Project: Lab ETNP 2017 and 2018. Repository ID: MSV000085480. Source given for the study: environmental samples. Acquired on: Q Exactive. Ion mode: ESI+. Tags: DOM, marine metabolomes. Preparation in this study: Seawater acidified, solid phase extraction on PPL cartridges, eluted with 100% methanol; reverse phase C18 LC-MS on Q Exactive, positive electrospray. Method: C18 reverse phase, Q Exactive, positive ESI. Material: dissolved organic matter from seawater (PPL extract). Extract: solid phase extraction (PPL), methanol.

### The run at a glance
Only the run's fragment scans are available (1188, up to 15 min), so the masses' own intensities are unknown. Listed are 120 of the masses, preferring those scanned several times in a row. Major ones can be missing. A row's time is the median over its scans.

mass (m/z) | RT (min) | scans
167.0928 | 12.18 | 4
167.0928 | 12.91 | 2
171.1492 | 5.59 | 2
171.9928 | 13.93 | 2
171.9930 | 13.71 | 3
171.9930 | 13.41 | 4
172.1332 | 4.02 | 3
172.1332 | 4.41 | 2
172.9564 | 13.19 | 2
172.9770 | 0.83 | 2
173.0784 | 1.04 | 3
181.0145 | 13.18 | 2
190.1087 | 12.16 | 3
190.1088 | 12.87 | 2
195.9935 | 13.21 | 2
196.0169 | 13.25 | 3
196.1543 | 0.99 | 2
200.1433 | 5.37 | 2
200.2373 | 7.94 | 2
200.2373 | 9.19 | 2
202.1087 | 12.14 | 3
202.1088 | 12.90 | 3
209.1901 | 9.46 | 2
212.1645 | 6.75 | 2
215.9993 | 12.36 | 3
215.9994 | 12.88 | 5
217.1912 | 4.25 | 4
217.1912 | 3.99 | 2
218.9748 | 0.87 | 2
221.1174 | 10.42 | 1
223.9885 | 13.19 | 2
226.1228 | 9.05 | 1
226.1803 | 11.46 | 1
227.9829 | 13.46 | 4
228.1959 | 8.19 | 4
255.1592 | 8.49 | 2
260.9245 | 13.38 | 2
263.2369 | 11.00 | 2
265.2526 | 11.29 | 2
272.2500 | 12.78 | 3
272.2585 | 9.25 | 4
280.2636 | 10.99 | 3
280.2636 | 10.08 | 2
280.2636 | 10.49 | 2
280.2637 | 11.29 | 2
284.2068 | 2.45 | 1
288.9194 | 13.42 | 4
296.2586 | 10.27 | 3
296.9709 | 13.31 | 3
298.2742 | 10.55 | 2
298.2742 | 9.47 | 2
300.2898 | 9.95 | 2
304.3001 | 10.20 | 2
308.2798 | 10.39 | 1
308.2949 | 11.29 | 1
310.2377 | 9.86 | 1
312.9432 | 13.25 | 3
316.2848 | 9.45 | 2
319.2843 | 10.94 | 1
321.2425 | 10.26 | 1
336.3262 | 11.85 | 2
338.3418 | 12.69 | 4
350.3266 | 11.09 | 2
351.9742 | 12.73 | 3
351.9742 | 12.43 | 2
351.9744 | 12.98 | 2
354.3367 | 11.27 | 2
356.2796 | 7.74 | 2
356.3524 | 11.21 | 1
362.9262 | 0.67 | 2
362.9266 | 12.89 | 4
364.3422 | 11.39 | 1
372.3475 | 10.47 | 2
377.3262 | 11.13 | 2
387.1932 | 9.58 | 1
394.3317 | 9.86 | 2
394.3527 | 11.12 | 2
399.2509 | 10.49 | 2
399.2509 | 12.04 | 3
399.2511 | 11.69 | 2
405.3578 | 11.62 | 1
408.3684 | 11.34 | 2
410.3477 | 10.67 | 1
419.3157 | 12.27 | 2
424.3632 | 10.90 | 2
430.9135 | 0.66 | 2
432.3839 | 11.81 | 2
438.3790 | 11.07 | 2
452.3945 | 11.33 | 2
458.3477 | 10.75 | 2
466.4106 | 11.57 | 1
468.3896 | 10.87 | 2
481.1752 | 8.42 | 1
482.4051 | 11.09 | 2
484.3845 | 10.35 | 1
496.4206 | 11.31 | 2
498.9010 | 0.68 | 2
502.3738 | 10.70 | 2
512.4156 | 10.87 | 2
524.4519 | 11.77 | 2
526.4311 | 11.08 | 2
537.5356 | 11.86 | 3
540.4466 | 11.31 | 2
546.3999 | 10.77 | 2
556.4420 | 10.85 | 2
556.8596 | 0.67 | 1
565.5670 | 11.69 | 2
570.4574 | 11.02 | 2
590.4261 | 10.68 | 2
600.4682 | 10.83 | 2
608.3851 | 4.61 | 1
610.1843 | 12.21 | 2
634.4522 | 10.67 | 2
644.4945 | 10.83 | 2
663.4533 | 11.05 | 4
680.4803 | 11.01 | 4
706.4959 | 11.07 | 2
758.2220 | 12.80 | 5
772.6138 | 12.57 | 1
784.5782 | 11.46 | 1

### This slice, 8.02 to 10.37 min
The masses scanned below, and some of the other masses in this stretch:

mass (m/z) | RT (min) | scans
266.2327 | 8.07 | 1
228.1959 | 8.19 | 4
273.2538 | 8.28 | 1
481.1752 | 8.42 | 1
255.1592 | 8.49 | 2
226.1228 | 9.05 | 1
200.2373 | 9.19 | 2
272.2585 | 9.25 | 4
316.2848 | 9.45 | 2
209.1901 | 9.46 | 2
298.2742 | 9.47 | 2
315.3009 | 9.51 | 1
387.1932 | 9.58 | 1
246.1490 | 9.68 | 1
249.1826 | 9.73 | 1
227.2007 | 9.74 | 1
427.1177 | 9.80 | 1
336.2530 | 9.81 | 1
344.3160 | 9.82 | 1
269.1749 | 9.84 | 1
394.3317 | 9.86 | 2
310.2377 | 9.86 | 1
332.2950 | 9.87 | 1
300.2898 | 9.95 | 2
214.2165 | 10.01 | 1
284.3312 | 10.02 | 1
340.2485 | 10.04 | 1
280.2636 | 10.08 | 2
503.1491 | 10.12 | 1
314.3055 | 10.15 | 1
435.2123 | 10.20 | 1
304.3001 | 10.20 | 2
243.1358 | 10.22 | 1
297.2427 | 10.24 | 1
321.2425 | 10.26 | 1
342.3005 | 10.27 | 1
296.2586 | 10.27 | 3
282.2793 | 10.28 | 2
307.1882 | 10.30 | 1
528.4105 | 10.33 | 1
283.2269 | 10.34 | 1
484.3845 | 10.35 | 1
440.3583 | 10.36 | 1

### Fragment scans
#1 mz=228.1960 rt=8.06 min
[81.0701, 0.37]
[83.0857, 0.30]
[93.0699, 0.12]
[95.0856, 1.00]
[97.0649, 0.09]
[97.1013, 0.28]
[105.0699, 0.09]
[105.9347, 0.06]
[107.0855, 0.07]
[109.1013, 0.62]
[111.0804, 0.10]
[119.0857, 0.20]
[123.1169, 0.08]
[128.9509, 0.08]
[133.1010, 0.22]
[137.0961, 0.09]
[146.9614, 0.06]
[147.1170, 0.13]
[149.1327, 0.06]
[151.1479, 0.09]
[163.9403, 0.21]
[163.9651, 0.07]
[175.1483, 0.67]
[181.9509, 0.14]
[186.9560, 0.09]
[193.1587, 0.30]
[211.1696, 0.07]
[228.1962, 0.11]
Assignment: The ion is C13H26NO2+. Estimated probability 1.00. Likely class: Fatty Acyls.
Annotated peaks: 81.0701 C6H9+ (C7H17NO2 lost); 83.0857 C6H11+ (C7H15NO2 lost); 93.0699 C7H9+; 95.0856 C7H11+ (C6H15NO2 lost); 97.0649 C6H9O+ (C7H17NO lost); 97.1013 C7H13+ (C6H13NO2 lost); 105.0699 C8H9+; 107.0855 C8H11+; 109.1013 C8H13+ (C5H13NO2 lost); 111.0804 C7H11O+ (C6H15NO lost); 119.0857 C9H11+; 123.1169 C9H15+ (C4H11NO2 lost); 133.1010 C10H13+; 147.1170 C11H15+; 149.1327 C11H17+; 151.1479 C11H19+ (C2H7NO2 lost); 175.1483 C13H19+ (2 H2O + NH3 lost); 193.1587 C13H21O+ (H2O + NH3 lost); 211.1696 C13H23O2+ (NH3 lost); 228.1962 C13H26NO2+ precursor

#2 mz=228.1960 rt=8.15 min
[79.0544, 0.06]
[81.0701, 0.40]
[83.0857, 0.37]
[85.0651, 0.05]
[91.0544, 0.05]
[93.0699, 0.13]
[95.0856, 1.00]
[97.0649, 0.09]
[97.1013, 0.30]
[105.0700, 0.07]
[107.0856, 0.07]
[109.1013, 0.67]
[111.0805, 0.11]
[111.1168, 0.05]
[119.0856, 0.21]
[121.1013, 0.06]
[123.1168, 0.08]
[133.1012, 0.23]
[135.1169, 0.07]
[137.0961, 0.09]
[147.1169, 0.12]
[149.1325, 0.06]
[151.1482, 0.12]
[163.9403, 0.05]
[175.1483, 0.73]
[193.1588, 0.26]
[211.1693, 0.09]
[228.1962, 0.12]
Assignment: The ion is C13H26NO2+. Estimated probability 1.00. Likely class: Fatty Acyls.
Annotated peaks: 79.0544 C6H7+; 81.0701 C6H9+ (C7H17NO2 lost); 83.0857 C6H11+ (C7H15NO2 lost); 85.0651 C5H9O+ (C8H17NO lost); 91.0544 C7H7+; 93.0699 C7H9+; 95.0856 C7H11+ (C6H15NO2 lost); 97.0649 C6H9O+ (C7H17NO lost); 97.1013 C7H13+ (C6H13NO2 lost); 105.0700 C8H9+; 107.0856 C8H11+; 109.1013 C8H13+ (C5H13NO2 lost); 111.0805 C7H11O+ (C6H15NO lost); 111.1168 C8H15+ (C5H11NO2 lost); 119.0856 C9H11+; 121.1013 C9H13+; 123.1168 C9H15+ (C4H11NO2 lost); 133.1012 C10H13+; 135.1169 C10H15+; 147.1169 C11H15+; 149.1325 C11H17+; 151.1482 C11H19+ (C2H7NO2 lost); 175.1483 C13H19+ (2 H2O + NH3 lost); 193.1588 C13H21O+ (H2O + NH3 lost); 211.1693 C13H23O2+ (NH3 lost); 228.1962 C13H26NO2+ precursor

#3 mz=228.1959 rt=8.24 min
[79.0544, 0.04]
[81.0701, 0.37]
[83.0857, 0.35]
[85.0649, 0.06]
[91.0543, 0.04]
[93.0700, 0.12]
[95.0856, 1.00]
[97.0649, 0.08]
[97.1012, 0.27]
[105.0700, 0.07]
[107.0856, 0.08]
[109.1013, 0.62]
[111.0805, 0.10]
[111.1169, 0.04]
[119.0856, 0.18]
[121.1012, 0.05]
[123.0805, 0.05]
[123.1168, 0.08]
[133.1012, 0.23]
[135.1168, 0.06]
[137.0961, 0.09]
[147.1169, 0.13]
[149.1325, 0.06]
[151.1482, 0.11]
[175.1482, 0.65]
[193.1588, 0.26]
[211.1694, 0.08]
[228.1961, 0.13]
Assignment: The ion is C13H26NO2+. Estimated probability 1.00. Likely class: Fatty Acyls.
Annotated peaks: 81.0701 C6H9+ (C7H17NO2 lost); 83.0857 C6H11+ (C7H15NO2 lost); 85.0649 C5H9O+ (C8H17NO lost); 91.0543 C7H7+; 93.0700 C7H9+; 95.0856 C7H11+ (C6H15NO2 lost); 97.0649 C6H9O+ (C7H17NO lost); 97.1012 C7H13+ (C6H13NO2 lost); 105.0700 C8H9+; 107.0856 C8H11+; 109.1013 C8H13+ (C5H13NO2 lost); 111.0805 C7H11O+ (C6H15NO lost); 111.1169 C8H15+ (C5H11NO2 lost); 119.0856 C9H11+; 121.1012 C9H13+; 123.0805 C8H11O+; 123.1168 C9H15+ (C4H11NO2 lost); 133.1012 C10H13+; 135.1168 C10H15+; 147.1169 C11H15+; 149.1325 C11H17+; 151.1482 C11H19+ (C2H7NO2 lost); 175.1482 C13H19+ (2 H2O + NH3 lost); 193.1588 C13H21O+ (H2O + NH3 lost); 211.1694 C13H23O2+ (NH3 lost); 228.1961 C13H26NO2+ precursor

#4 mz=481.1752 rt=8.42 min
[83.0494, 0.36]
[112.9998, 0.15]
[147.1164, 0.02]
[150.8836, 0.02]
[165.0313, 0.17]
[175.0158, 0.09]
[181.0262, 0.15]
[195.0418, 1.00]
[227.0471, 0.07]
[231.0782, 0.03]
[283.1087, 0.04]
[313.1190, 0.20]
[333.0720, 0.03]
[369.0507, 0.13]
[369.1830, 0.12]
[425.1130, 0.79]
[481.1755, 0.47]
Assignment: Neutral losses: C4H8 to 425.1130. Fragments with one fitting formula: 83.0494 C5H7O+.

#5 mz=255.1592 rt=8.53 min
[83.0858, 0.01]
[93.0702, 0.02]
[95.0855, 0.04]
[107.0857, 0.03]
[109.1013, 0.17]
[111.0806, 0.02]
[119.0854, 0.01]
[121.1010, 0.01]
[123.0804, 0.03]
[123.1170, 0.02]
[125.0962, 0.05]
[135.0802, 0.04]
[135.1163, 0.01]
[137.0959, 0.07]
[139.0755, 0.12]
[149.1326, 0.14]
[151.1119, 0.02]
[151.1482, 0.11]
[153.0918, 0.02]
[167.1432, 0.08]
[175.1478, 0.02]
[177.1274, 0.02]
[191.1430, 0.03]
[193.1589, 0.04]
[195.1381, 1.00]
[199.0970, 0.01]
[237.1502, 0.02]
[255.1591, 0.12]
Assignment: The ion is C14H23O4+. Estimated probability 0.99.
Annotated peaks: 95.0855 C7H11+ (C7H12O4 lost); 109.1013 C8H13+ (C6H10O4 lost); 125.0962 C8H13O+ (C6H10O3 lost); 135.0802 C9H11O+ (C5H12O3 lost); 137.0959 C9H13O+ (C5H10O3 lost); 139.0755 C8H11O2+ (C6H12O2 lost); 149.1326 C11H17+ (C3H6O4 lost); 151.1482 C11H19+ (C3H4O4 lost); 167.1432 C11H19O+ (C3H4O3 lost); 193.1589 C13H21O+ (CH2O3 lost); 195.1381 C12H19O2+ (C2H4O2 lost); 255.1591 C14H23O4+ precursor

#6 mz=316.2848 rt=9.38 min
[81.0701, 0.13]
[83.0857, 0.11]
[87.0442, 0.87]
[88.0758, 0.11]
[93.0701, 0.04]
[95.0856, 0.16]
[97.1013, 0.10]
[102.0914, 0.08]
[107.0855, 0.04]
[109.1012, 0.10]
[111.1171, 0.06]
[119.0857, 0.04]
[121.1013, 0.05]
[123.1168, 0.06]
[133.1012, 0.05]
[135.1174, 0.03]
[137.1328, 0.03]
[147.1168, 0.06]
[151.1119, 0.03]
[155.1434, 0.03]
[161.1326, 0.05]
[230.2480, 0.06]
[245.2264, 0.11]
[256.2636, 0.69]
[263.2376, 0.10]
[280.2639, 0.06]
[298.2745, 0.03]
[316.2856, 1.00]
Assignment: The ion is C18H38NO3+. Estimated probability 1.00.
Annotated peaks: 81.0701 C6H9+; 83.0857 C6H11+; 87.0442 C4H7O2+; 88.0758 C4H10NO+; 93.0701 C7H9+; 95.0856 C7H11+; 97.1013 C7H13+; 102.0914 C5H12NO+; 107.0855 C8H11+; 109.1012 C8H13+; 111.1171 C8H15+; 119.0857 C9H11+; 121.1013 C9H13+; 123.1168 C9H15+; 133.1012 C10H13+; 147.1168 C11H15+; 161.1326 C12H17+; 230.2480 C14H32NO+ (C4H6O2 lost); 245.2264 C18H29+; 256.2636 C16H34NO+ (C2H4O2 lost); 263.2376 C18H31O+ (2 H2O + NH3 lost); 280.2639 C18H34NO+ (2 H2O lost); 316.2856 C18H38NO3+ precursor

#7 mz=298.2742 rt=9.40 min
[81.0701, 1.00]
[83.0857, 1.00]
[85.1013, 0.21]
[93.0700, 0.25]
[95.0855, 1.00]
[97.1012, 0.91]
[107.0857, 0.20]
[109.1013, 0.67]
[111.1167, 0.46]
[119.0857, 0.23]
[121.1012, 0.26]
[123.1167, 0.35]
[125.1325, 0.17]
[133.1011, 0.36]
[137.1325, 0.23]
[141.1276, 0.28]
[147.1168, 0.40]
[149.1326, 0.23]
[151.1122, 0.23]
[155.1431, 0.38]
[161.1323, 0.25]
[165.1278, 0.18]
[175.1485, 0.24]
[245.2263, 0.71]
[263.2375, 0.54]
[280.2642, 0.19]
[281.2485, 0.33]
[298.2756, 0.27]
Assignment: The ion is C18H36NO2+. Estimated probability 1.00. Likely class: Fatty Acyls.
Annotated peaks: 81.0701 C6H9+; 83.0857 C6H11+; 85.1013 C6H13+; 93.0700 C7H9+; 95.0855 C7H11+; 97.1012 C7H13+; 107.0857 C8H11+; 109.1013 C8H13+ (C10H23NO2 lost); 111.1167 C8H15+ (C10H21NO2 lost); 119.0857 C9H11+; 121.1012 C9H13+; 123.1167 C9H15+ (C9H21NO2 lost); 125.1325 C9H17+ (C9H19NO2 lost); 133.1011 C10H13+; 137.1325 C10H17+ (C8H19NO2 lost); 141.1276 C9H17O+ (C9H19NO lost); 147.1168 C11H15+; 149.1326 C11H17+; 151.1122 C10H15O+; 155.1431 C10H19O+ (C8H17NO lost); 161.1323 C12H17+; 245.2263 C18H29+ (2 H2O + NH3 lost); 263.2375 C18H31O+ (H2O + NH3 lost); 280.2642 C18H34NO+ (H2O lost); 281.2485 C18H33O2+ (NH3 lost); 298.2756 C18H36NO2+ precursor

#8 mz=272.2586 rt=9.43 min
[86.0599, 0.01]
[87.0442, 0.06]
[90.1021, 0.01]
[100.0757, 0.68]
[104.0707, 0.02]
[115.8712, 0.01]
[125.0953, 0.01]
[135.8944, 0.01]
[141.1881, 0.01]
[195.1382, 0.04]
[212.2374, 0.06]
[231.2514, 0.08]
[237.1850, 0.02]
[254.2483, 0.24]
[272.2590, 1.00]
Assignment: Likely formula C16H33NO2 ([M+H]+, ion C16H34NO2+). Estimated probability 0.93.
Ranked candidates for C16H33NO2 [M+H]+: 4-dodecyl-4-oxidomorpholin-4-ium, CCCCCCCCCCCC[N+]1([O-])CCOCC1: 23%; not listed: 77%
Annotated peaks: 87.0442 C4H7O2+ (C12H27N lost); 100.0757 C5H10NO+ (C11H24O lost); 212.2374 C14H30N+ (C2H4O2 lost); 254.2483 C16H32NO+ (H2O lost); 272.2590 C16H34NO2+ precursor

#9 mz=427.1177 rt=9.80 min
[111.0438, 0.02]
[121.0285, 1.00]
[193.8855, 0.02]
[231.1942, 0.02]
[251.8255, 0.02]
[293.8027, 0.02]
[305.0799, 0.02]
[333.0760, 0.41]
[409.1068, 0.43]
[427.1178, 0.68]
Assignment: Best ion formula, uncertain: C26H19O6+. Estimated probability 0.56.
Annotated peaks: 121.0285 C7H5O2+; 333.0760 C20H13O5+ (C6H6O lost); 409.1068 C26H17O5+ (H2O lost); 427.1178 C26H19O6+ precursor

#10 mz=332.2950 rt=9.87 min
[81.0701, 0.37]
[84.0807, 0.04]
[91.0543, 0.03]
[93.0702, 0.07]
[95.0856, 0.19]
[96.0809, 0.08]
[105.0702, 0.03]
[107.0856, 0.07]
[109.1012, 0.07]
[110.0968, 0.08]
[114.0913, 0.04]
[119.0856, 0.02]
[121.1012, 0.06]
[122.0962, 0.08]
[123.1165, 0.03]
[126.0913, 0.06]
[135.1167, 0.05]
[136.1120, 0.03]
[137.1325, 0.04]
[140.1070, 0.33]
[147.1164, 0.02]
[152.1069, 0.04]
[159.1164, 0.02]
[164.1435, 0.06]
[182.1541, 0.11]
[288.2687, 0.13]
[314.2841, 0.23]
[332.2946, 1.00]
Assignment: Likely formula C22H37NO ([M+H]+, ion C22H38NO+). Estimated probability 0.72.
Annotated peaks: 81.0701 C6H9+; 84.0807 C5H10N+; 91.0543 C7H7+; 93.0702 C7H9+; 95.0856 C7H11+; 96.0809 C6H10N+; 105.0702 C8H9+; 107.0856 C8H11+; 109.1012 C8H13+; 110.0968 C7H12N+; 114.0913 C6H12NO+; 119.0856 C9H11+; 121.1012 C9H13+; 122.0962 C8H12N+; 123.1165 C9H15+; 126.0913 C7H12NO+; 135.1167 C10H15+ (C12H23NO lost); 136.1120 C9H14N+ (C13H24O lost); 137.1325 C10H17+ (C12H21NO lost); 140.1070 C8H14NO+ (C14H24 lost); 147.1164 C11H15+ (C11H23NO lost); 152.1069 C9H14NO+ (C13H24 lost); 159.1164 C12H15+ (C10H23NO lost); 164.1435 C11H18N+ (C11H20O lost); 182.1541 C11H20NO+ (C11H18 lost); 288.2687 C20H34N+ (C2H4O lost); 314.2841 C22H36N+ (H2O lost); 332.2946 C22H38NO+ precursor

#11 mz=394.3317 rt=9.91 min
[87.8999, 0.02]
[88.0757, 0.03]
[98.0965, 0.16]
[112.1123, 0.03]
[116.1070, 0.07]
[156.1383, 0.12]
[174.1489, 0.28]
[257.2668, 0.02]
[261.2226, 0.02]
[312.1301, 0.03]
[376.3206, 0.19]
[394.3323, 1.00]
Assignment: Likely formula C24H43NO3 ([M+H]+, ion C24H44NO3+). Estimated probability 0.89.
Annotated peaks: 88.0757 C4H10NO+; 98.0965 C6H12N+; 112.1123 C7H14N+; 116.1070 C6H14NO+; 156.1383 C9H18NO+; 174.1489 C9H20NO2+; 376.3206 C24H42NO2+ (H2O lost); 394.3323 C24H44NO3+ precursor

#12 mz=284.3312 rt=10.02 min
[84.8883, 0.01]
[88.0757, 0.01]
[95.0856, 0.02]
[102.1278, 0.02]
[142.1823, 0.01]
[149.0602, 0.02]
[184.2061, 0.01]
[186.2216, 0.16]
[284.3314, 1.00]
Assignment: The ion is C19H42N+. Estimated probability 1.00. Likely class: Organonitrogen compounds.
Annotated peaks: 102.1278 C6H16N+ (C13H26 lost); 184.2061 C12H26N+ (C7H16 lost); 186.2216 C12H28N+ (C7H14 lost); 284.3314 C19H42N+ precursor

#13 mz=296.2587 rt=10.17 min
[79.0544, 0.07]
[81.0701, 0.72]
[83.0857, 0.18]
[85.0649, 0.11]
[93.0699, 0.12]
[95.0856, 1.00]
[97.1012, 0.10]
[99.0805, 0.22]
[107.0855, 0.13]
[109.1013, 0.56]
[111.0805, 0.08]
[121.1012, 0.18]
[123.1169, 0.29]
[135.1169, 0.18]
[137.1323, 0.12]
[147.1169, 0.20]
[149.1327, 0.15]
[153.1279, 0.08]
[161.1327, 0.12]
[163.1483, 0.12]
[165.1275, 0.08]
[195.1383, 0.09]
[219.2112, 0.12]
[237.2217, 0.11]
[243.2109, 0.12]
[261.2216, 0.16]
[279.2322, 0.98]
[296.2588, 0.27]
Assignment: The ion is C18H34NO2+. Estimated probability 1.00.
Annotated peaks: 79.0544 C6H7+; 81.0701 C6H9+; 83.0857 C6H11+; 85.0649 C5H9O+; 93.0699 C7H9+; 95.0856 C7H11+; 97.1012 C7H13+ (C11H21NO2 lost); 99.0805 C6H11O+ (C12H23NO lost); 107.0855 C8H11+ (C10H23NO2 lost); 109.1013 C8H13+ (C10H21NO2 lost); 111.0805 C7H11O+ (C11H23NO lost); 121.1012 C9H13+ (C9H21NO2 lost); 123.1169 C9H15+ (C9H19NO2 lost); 135.1169 C10H15+ (C8H19NO2 lost); 137.1323 C10H17+ (C8H17NO2 lost); 147.1169 C11H15+; 149.1327 C11H17+ (C7H17NO2 lost); 153.1279 C10H17O+ (C8H17NO lost); 161.1327 C12H17+; 163.1483 C12H19+ (C6H15NO2 lost); 165.1275 C11H17O+ (C7H17NO lost); 195.1383 C12H19O2+ (C6H15N lost); 219.2112 C16H27+ (C2H7NO2 lost); 237.2217 C16H29O+ (C2H5NO lost); 243.2109 C18H27+ (2 H2O + NH3 lost); 261.2216 C18H29O+ (H2O + NH3 lost); 279.2322 C18H31O2+ (NH3 lost); 296.2588 C18H34NO2+ precursor

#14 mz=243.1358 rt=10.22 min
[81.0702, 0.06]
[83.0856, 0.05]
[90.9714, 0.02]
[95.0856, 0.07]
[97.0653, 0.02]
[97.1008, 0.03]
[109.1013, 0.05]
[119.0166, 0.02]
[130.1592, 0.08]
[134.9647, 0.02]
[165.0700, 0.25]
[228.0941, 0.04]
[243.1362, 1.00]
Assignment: The ion is C14H20NaO2+. This ion alone may not settle the call.

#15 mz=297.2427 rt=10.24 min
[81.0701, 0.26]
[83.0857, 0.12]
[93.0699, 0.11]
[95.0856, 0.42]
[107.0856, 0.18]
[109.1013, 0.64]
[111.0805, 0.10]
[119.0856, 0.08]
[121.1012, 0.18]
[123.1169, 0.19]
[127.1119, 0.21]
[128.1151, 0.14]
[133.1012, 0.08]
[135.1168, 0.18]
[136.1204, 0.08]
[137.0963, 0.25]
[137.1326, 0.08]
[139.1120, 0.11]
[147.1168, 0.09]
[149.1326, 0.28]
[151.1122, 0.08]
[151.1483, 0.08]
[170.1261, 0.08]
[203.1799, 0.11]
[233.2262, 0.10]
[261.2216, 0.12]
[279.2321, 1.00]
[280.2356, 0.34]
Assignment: The ion is C18H33O3+. Estimated probability 1.00.
Annotated peaks: 81.0701 C6H9+; 83.0857 C6H11+; 93.0699 C7H9+; 95.0856 C7H11+; 107.0856 C8H11+ (C10H22O3 lost); 109.1013 C8H13+ (C10H20O3 lost); 111.0805 C7H11O+ (C11H22O2 lost); 119.0856 C9H11+; 121.1012 C9H13+ (C9H20O3 lost); 123.1169 C9H15+ (C9H18O3 lost); 127.1119 C8H15O+ (C10H18O2 lost); 133.1012 C10H13+; 135.1168 C10H15+ (C8H18O3 lost); 137.0963 C9H13O+ (C9H20O2 lost); 137.1326 C10H17+ (C8H16O3 lost); 139.1120 C9H15O+ (C9H18O2 lost); 147.1168 C11H15+; 149.1326 C11H17+ (C7H16O3 lost); 151.1122 C10H15O+ (C8H18O2 lost); 151.1483 C11H19+ (C7H14O3 lost); 203.1799 C15H23+; 233.2262 C17H29+ (CH2O2 + H2O lost); 261.2216 C18H29O+ (2 H2O lost); 279.2321 C18H31O2+ (H2O lost)

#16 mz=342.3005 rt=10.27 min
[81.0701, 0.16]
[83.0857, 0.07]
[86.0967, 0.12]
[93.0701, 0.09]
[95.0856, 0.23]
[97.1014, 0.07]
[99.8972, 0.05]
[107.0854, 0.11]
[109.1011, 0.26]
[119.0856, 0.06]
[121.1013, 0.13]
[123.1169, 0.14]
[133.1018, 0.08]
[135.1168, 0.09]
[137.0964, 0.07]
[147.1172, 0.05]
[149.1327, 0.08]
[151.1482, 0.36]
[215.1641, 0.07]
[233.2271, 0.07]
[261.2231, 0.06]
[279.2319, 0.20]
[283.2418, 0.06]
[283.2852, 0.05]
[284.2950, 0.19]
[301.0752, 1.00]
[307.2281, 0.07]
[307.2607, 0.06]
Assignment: Likely formula C20H36O3 ([M+NH4]+, ion C20H40NO3+). Estimated probability 0.79.
Annotated peaks: 81.0701 C6H9+; 83.0857 C6H11+; 93.0701 C7H9+; 95.0856 C7H11+; 97.1014 C7H13+; 107.0854 C8H11+; 109.1011 C8H13+; 119.0856 C9H11+; 121.1013 C9H13+; 123.1169 C9H15+; 133.1018 C10H13+; 135.1168 C10H15+; 137.0964 C9H13O+; 147.1172 C11H15+; 149.1327 C11H17+; 151.1482 C11H19+ (C9H21NO3 lost); 215.1641 C12H23O3+ (C8H17N lost); 233.2271 C17H29+; 279.2319 C18H31O2+; 284.2950 C18H38NO+ (C2H2O2 lost)

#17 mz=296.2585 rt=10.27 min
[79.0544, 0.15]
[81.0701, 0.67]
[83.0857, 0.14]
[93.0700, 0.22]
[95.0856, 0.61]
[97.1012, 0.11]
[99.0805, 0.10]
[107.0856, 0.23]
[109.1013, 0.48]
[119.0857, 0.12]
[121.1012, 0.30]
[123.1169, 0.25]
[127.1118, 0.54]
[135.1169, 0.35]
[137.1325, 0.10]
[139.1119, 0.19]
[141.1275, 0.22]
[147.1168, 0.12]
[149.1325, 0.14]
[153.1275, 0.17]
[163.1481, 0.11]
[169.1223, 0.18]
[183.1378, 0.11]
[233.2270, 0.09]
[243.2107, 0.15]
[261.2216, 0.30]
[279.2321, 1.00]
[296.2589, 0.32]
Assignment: The ion is C18H34NO2+. Estimated probability 1.00. Likely class: Fatty Acyls.
Annotated peaks: 79.0544 C6H7+; 81.0701 C6H9+; 83.0857 C6H11+; 93.0700 C7H9+; 95.0856 C7H11+; 97.1012 C7H13+ (C11H21NO2 lost); 99.0805 C6H11O+ (C12H23NO lost); 107.0856 C8H11+ (C10H23NO2 lost); 109.1013 C8H13+ (C10H21NO2 lost); 119.0857 C9H11+; 121.1012 C9H13+ (C9H21NO2 lost); 123.1169 C9H15+ (C9H19NO2 lost); 127.1118 C8H15O+ (C10H19NO lost); 135.1169 C10H15+ (C8H19NO2 lost); 137.1325 C10H17+ (C8H17NO2 lost); 139.1119 C9H15O+ (C9H19NO lost); 141.1275 C9H17O+ (C9H17NO lost); 147.1168 C11H15+; 149.1325 C11H17+ (C7H17NO2 lost); 153.1275 C10H17O+ (C8H17NO lost); 163.1481 C12H19+ (C6H15NO2 lost); 169.1223 C10H17O2+ (C8H17N lost); 183.1378 C11H19O2+ (C7H15N lost); 233.2270 C17H29+ (CH5NO2 lost); 243.2107 C18H27+ (2 H2O + NH3 lost); 261.2216 C18H29O+ (H2O + NH3 lost); 279.2321 C18H31O2+ (NH3 lost); 296.2589 C18H34NO2+ precursor

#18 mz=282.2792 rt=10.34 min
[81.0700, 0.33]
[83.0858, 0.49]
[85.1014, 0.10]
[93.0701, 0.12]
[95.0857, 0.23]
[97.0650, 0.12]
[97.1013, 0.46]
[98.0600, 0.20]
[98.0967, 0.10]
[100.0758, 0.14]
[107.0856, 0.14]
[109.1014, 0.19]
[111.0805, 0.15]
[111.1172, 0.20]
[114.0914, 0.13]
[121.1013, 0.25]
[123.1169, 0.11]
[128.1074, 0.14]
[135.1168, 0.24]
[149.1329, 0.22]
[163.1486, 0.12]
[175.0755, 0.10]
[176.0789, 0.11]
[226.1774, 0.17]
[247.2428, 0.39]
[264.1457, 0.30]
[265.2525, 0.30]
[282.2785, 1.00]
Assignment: Tentatively the lipid FA 18:1 amide (C18H35NO, [M+H]+). Estimated probability 0.51.
Annotated peaks: 81.0700 C6H9+; 83.0858 C6H11+ (C12H25NO lost); 85.1014 C6H13+ (C12H23NO lost); 93.0701 C7H9+; 95.0857 C7H11+ (C11H25NO lost); 97.0650 C6H9O+ (C12H27N lost); 97.1013 C7H13+ (C11H23NO lost); 98.0600 C5H8NO+ (C13H28 lost); 98.0967 C6H12N+ (C12H24O lost); 100.0758 C5H10NO+ (C13H26 lost); 107.0856 C8H11+; 109.1014 C8H13+ (C10H23NO lost); 111.0805 C7H11O+ (C11H25N lost); 111.1172 C8H15+ (C10H21NO lost); 114.0914 C6H12NO+ (C12H24 lost); 121.1013 C9H13+; 123.1169 C9H15+ (C9H21NO lost); 128.1074 C7H14NO+ (C11H22 lost); 135.1168 C10H15+; 149.1329 C11H17+; 247.2428 C18H31+ (H2O + NH3 lost); 265.2525 C18H33O+ (NH3 lost); 282.2785 C18H36NO+ precursor

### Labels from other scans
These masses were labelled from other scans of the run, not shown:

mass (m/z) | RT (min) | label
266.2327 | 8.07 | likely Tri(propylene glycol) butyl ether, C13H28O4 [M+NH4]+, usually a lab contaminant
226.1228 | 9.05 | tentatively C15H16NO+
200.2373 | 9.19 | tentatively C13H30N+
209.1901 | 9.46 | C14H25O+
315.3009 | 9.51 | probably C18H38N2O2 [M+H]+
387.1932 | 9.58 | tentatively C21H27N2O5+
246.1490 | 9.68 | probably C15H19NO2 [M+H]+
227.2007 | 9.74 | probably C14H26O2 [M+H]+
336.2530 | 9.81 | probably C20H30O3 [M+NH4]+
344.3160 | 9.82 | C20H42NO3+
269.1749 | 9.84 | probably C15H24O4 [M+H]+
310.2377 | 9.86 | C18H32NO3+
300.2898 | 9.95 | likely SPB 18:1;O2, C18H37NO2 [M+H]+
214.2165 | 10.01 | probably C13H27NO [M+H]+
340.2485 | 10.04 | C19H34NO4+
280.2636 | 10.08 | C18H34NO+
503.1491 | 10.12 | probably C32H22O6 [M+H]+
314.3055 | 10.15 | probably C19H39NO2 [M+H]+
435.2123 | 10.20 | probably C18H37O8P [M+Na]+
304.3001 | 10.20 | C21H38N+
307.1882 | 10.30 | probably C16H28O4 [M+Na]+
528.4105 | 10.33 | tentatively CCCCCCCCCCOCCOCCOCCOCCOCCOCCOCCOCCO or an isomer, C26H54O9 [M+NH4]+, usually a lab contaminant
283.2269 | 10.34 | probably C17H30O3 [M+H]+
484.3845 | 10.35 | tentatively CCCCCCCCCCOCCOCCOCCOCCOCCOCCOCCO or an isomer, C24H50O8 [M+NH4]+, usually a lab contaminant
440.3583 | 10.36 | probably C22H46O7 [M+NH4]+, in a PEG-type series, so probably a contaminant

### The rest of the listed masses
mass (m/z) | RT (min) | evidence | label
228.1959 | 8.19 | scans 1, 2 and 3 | C13H26NO2+
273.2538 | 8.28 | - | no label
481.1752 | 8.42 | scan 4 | no label
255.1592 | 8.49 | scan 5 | C14H23O4+
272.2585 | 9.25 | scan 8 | probably C16H33NO2 [M+H]+
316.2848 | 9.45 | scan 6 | C18H38NO3+
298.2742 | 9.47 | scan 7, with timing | probably [M+H-NH3]+ of the molecule that gives 315.3009 (C18H38N2O2)
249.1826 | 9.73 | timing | probably [M+Na]+ of the molecule that gives 227.2007 (C14H26O2)
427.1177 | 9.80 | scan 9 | tentatively C26H19O6+
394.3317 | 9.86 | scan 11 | probably C24H43NO3 [M+H]+
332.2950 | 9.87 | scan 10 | probably C22H37NO [M+H]+
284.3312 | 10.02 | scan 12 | C19H42N+
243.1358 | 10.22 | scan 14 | probably C14H20NaO2+
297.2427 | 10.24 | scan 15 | C18H33O3+
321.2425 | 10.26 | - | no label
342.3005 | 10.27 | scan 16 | probably C20H36O3 [M+NH4]+
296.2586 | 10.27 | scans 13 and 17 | C18H34NO2+
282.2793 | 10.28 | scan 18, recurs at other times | tentatively FA 18:1 amide, C18H35NO [M+H]+, usually a lab contaminant (perhaps background, or a peak's tail)

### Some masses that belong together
- At 9.51 min, 2 masses probably come from one molecule, C18H38N2O2: 315.3009 [M+H]+ and 298.2742 [M+H-NH3]+.
- At 9.74 min, 2 masses probably come from one molecule, C14H26O2: 227.2007 [M+H]+ and 249.1826 [M+Na]+.